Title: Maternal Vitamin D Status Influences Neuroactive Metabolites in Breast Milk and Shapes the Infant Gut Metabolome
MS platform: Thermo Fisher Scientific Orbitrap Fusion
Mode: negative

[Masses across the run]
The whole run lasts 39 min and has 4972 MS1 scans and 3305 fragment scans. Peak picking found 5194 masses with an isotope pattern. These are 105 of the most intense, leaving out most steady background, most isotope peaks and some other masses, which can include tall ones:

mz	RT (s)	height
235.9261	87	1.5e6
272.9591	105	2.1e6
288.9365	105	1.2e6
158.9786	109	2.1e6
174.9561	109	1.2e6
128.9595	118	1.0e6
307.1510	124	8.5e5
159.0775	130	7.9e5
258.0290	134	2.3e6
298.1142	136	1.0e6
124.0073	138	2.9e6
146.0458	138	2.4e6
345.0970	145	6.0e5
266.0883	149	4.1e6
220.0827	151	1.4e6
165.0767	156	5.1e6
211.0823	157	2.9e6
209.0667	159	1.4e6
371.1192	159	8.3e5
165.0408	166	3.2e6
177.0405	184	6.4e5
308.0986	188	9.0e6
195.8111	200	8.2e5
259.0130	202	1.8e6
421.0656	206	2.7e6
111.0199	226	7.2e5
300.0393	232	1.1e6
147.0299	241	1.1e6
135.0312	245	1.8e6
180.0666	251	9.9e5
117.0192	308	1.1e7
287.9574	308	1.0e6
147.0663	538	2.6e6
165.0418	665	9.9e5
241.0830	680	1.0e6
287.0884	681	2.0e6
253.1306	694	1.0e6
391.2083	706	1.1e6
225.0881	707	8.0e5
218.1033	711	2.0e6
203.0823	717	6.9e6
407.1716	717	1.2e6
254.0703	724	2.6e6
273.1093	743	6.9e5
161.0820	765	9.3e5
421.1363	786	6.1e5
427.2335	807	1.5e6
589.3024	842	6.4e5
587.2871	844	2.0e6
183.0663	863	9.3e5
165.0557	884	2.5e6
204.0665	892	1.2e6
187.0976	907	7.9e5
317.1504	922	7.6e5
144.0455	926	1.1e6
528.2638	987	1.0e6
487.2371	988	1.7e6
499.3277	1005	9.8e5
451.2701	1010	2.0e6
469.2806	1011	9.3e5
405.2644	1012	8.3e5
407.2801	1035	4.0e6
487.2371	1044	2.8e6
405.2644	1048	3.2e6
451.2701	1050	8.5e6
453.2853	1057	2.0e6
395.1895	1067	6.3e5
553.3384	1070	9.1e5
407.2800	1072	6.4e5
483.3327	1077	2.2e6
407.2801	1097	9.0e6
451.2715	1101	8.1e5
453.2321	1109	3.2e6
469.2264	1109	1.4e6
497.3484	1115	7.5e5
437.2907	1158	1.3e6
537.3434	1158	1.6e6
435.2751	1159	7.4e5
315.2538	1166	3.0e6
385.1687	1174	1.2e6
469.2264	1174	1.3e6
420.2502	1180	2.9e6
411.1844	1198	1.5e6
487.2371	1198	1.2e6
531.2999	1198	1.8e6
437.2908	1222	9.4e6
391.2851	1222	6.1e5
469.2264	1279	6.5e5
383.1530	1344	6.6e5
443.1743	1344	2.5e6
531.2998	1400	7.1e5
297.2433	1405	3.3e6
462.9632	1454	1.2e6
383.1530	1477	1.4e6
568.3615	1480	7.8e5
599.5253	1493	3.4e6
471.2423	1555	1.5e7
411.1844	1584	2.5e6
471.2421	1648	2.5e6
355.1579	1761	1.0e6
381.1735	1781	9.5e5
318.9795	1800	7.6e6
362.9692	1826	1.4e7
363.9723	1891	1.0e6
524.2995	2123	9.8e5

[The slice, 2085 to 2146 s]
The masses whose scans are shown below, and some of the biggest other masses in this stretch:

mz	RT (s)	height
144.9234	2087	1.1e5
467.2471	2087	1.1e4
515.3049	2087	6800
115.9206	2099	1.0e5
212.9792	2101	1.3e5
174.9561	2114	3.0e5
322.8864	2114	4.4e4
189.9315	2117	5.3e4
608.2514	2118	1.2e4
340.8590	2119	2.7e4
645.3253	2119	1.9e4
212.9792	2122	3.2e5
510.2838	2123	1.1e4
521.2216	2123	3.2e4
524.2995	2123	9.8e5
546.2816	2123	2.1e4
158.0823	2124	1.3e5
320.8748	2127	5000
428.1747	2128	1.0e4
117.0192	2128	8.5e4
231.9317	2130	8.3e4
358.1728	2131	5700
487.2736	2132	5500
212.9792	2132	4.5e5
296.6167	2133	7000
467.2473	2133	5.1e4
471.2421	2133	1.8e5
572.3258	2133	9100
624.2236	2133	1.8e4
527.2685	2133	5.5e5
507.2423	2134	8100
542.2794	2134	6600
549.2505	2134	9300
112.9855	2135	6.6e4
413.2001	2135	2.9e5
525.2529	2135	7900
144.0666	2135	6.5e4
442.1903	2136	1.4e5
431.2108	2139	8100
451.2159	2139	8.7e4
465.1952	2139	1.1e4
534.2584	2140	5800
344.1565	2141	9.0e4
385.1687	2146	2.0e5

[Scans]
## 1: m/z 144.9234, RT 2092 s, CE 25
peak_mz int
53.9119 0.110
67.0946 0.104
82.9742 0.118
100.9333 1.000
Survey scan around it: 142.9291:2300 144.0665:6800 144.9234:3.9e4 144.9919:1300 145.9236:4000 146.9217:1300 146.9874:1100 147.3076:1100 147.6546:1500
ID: Reads as inorganic or metal-containing ion.

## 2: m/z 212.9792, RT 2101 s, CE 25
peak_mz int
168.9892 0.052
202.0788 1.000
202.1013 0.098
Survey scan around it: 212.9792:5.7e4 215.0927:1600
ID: Ion formula C4F7O2-; adduct and structure open. Much of the strong signal is not assigned to this ion.

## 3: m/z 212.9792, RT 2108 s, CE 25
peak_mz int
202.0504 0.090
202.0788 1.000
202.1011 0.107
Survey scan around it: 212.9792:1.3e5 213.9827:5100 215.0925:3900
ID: Ion formula C4F7O2-; adduct and structure open. Much of the strong signal is not assigned to this ion.

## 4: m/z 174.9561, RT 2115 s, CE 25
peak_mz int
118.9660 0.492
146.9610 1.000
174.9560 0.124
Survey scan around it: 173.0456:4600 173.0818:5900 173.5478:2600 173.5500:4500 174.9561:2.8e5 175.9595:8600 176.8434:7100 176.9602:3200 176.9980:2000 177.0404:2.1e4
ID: Reads as inorganic or metal-containing ion.

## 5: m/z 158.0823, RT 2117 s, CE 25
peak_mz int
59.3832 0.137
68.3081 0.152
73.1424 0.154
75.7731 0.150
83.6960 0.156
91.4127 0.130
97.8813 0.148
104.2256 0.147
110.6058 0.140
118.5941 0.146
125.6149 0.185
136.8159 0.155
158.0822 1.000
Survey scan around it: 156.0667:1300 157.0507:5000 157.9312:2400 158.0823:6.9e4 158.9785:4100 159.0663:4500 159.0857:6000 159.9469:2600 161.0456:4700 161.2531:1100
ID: Ion formula C7H12NO3-; adduct and structure open. This scan alone may not settle the call. Much of the strong signal is not assigned to this ion.

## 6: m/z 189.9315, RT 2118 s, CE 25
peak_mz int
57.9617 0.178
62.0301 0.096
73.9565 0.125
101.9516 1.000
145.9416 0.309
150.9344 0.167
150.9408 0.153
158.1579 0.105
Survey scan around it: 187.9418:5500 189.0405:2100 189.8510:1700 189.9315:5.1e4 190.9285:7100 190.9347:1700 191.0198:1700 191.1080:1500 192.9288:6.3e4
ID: Reads as inorganic or metal-containing ion.

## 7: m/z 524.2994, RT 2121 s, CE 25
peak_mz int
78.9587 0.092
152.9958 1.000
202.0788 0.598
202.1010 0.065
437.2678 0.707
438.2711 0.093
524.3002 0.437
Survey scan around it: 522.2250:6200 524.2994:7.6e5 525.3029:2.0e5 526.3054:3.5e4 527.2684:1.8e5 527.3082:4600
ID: Probably LPS 18:0, C24H48NO9P, as [M-H]-.
Assigned peaks: 524.3002 precursor; 152.9958 C3H6O5P-; 78.9587 O3P-

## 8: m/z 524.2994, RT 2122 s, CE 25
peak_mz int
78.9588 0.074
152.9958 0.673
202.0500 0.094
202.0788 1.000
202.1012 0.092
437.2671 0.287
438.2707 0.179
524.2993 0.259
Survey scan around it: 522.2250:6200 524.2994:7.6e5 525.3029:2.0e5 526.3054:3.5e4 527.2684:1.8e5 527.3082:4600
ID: Probably LPS 18:0, C24H48NO9P, as [M-H]-.
Assigned peaks: 524.2993 precursor; 437.2671 C21H42O7P- (loss of C3H5NO2); 202.0500 C11H8NO3-; 152.9958 C3H6O5P-; 78.9588 O3P-

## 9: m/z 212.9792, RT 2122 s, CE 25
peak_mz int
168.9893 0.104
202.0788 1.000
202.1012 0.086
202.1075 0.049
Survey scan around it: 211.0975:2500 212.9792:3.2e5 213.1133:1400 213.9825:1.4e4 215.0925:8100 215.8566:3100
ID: Ion formula C4F7O2-; adduct and structure open. Much of the strong signal is not assigned to this ion.

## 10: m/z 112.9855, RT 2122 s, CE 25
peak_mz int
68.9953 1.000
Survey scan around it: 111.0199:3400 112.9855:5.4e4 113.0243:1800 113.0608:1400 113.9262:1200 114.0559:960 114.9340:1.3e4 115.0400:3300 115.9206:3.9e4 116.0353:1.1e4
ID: Tentatively Trifluoroacetic acid, O=C(O)C(F)(F)F or a related isomer (C2HF3O2, [M-H]-). Likely class: Carboxylic acids and derivatives.
Candidates for C2HF3O2 [M-H]-, with the chance of each: Trifluoroacetic acid, O=C(O)C(F)(F)F (0.48); none of these (0.52)
Assigned peaks: 68.9953 CF3- (loss of CO2)

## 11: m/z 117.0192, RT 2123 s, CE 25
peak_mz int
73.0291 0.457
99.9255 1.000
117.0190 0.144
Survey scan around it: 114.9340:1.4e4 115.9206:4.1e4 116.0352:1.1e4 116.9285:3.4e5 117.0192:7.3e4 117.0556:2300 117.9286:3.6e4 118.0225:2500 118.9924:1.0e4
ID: C4H5O4-; most likely C4H6O4 as [M-H]-. No structure assigned. The spectrum may be mixed.

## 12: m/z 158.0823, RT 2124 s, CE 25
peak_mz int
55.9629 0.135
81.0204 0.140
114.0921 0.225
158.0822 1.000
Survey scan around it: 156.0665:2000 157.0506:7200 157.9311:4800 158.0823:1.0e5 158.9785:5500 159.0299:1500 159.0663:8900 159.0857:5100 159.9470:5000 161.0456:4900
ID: C7H12NO3-; most likely C7H13NO3 as [M-H]-. No structure assigned.

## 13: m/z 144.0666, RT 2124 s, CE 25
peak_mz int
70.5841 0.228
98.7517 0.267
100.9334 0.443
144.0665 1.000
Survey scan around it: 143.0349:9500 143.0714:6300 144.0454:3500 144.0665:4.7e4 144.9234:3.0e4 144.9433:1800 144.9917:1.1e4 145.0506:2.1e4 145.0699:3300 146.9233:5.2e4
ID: Ion formula probably C6H10NO3-. This scan alone may not settle the call.

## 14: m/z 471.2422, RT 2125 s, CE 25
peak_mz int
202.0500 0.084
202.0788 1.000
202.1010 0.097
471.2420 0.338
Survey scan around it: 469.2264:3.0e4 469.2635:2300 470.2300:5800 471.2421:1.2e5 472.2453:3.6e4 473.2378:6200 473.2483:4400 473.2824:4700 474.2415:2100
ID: Ion formula probably C24H39O7S-.
Candidates for C24H40O7S [M-H]-, with the chance of each: Chenodeoxycholic acid sulfate, CC(CCC(=O)O)C1CCC2C3C(OS(=O)(=O)O)CC4CC(O)CCC4(C)C3CCC12C (0.08); deoxycholic acid 12-sulfate, CC(CCC(=O)O)C1CCC2C3CCC4CC(O)CCC4(C)C3CC(OS(=O)(=O)O)C12C (0.07); deoxycholic acid sulfate, CC(CCC(=O)OS(=O)(=O)O)C1CCC2C3C(O)CC4CCCCC4(C)C3CC(O)C12C (0.05); CC(CCC(=O)O)C1CCC2C3CCC4CC(OS(=O)(=O)O)CCC4(C)C3CC(O)C12C (0.03); none of these (0.77)

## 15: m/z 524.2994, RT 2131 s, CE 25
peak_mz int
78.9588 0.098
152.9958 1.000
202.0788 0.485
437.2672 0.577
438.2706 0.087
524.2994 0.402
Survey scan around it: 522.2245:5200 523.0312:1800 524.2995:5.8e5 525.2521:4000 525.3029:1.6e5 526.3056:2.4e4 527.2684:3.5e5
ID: [M-H]- of C24H48NO9P. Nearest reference: LPS 18:0; the fit is partial. Belongs to lysophosphatidylserine.
Assigned peaks: 524.2994 precursor; 437.2672 C21H42O7P- (loss of C3H5NO2); 152.9958 C3H6O5P-; 78.9588 O3P-

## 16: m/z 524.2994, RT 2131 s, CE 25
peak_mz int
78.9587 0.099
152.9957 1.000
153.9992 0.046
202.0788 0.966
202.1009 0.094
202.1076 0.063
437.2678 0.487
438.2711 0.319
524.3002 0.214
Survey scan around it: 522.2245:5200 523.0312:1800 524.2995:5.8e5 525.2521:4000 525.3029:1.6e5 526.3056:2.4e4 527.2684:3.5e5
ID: Probably LPS 18:0, C24H48NO9P, as [M-H]-.
Assigned peaks: 524.3002 precursor; 152.9957 C3H6O5P-; 78.9587 O3P-

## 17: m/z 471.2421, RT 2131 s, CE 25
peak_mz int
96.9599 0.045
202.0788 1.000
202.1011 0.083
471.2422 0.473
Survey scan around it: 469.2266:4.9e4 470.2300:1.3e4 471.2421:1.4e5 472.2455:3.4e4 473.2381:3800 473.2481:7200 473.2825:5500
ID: Ion formula probably C24H39O7S-.
Candidates for C24H40O7S [M-H]-, with the chance of each: Chenodeoxycholic acid sulfate, CC(CCC(=O)O)C1CCC2C3C(OS(=O)(=O)O)CC4CC(O)CCC4(C)C3CCC12C (0.08); deoxycholic acid 12-sulfate, CC(CCC(=O)O)C1CCC2C3CCC4CC(O)CCC4(C)C3CC(OS(=O)(=O)O)C12C (0.07); deoxycholic acid sulfate, CC(CCC(=O)OS(=O)(=O)O)C1CCC2C3C(O)CC4CCCCC4(C)C3CC(O)C12C (0.05); CC(CCC(=O)O)C1CCC2C3CCC4CC(OS(=O)(=O)O)CCC4(C)C3CC(O)C12C (0.03); none of these (0.77)
Assigned peaks: 471.2422 precursor; 96.9599 HO4S-

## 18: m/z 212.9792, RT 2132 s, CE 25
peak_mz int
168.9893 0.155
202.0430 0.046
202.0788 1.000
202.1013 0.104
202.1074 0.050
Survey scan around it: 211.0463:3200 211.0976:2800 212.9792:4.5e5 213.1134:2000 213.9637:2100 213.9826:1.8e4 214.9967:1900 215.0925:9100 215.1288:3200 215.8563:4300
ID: Ion formula C4F7O2-; adduct and structure open. Much of the strong signal is not assigned to this ion.

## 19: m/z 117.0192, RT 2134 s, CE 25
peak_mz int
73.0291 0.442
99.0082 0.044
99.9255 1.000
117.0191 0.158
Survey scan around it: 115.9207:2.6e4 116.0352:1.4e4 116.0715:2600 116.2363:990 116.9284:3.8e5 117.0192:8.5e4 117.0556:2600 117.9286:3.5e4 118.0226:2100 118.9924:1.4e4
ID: C4H5O4-; most likely C4H6O4 as [M-H]-. No structure assigned. The spectrum may be mixed.

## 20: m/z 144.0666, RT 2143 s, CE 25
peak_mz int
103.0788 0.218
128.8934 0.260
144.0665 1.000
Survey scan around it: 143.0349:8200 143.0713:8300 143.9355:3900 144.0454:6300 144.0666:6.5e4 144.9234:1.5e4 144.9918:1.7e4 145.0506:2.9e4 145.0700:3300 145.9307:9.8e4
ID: Ion formula probably C6H10NO3-. This scan alone may not settle the call.

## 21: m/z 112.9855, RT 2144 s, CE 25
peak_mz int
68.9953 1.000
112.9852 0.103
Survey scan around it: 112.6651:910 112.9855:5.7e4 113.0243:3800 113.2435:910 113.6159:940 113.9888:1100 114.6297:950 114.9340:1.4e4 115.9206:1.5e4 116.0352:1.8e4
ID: [M-H]- of C2HF3O2, probably Trifluoroacetic acid, O=C(O)C(F)(F)F. Likely class: Carboxylic acids and derivatives.
Candidates for C2HF3O2 [M-H]-, with the chance of each: Trifluoroacetic acid, O=C(O)C(F)(F)F (0.70); 2,2-difluoro-2-hydroxyacetyl fluoride, O=C(F)C(O)(F)F (0.04); none of these (0.26)
Assigned peaks: 112.9852 precursor; 68.9953 CF3- (loss of CO2)

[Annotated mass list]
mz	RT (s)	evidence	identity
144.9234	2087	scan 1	probably an inorganic or metal-containing ion
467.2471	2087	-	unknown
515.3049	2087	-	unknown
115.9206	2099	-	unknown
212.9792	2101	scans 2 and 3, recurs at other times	probably C4F7O2- (the spectrum may be mixed) (perhaps background, or a peak's tail)
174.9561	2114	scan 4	probably an inorganic or metal-containing ion
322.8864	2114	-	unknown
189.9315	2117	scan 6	probably an inorganic or metal-containing ion
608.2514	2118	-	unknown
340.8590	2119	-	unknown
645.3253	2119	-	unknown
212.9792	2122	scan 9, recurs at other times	probably C4F7O2- (the spectrum may be mixed) (perhaps background, or a peak's tail)
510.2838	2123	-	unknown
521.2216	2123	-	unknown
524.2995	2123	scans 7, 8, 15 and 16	likely LPS 18:0, C24H48NO9P [M-H]-
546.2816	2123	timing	probably [M+Na-2H]- of the molecule that gives 524.2995 (likely LPS 18:0)
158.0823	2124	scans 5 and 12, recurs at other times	probably C7H13NO3 [M-H]- (perhaps background, or a peak's tail)
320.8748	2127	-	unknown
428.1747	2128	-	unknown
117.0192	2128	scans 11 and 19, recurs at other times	probably C4H6O4 [M-H]- (the spectrum may be mixed) (perhaps background, or a peak's tail)
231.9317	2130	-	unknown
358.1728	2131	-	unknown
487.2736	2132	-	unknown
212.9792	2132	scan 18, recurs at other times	probably C4F7O2- (the spectrum may be mixed) (perhaps background, or a peak's tail)
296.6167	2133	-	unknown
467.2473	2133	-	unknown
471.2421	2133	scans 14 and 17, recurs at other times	tentatively C24H39O7S- (perhaps background, or a peak's tail)
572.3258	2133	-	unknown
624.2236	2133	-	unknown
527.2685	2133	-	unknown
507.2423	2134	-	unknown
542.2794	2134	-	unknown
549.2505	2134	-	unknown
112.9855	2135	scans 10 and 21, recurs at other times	likely Trifluoroacetic acid, C2HF3O2 [M-H]-, usually a lab contaminant (perhaps background, or a peak's tail)
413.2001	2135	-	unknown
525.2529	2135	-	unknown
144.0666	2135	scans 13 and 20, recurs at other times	tentatively C6H10NO3- (perhaps background, or a peak's tail)
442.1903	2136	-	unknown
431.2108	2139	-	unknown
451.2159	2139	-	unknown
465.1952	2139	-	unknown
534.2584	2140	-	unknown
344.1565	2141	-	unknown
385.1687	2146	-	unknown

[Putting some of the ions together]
- At 2123 s, 2 masses probably come from one molecule, likely LPS 18:0 (C24H48NO9P): 524.2995 [M-H]- and 546.2816 [M+Na-2H]-.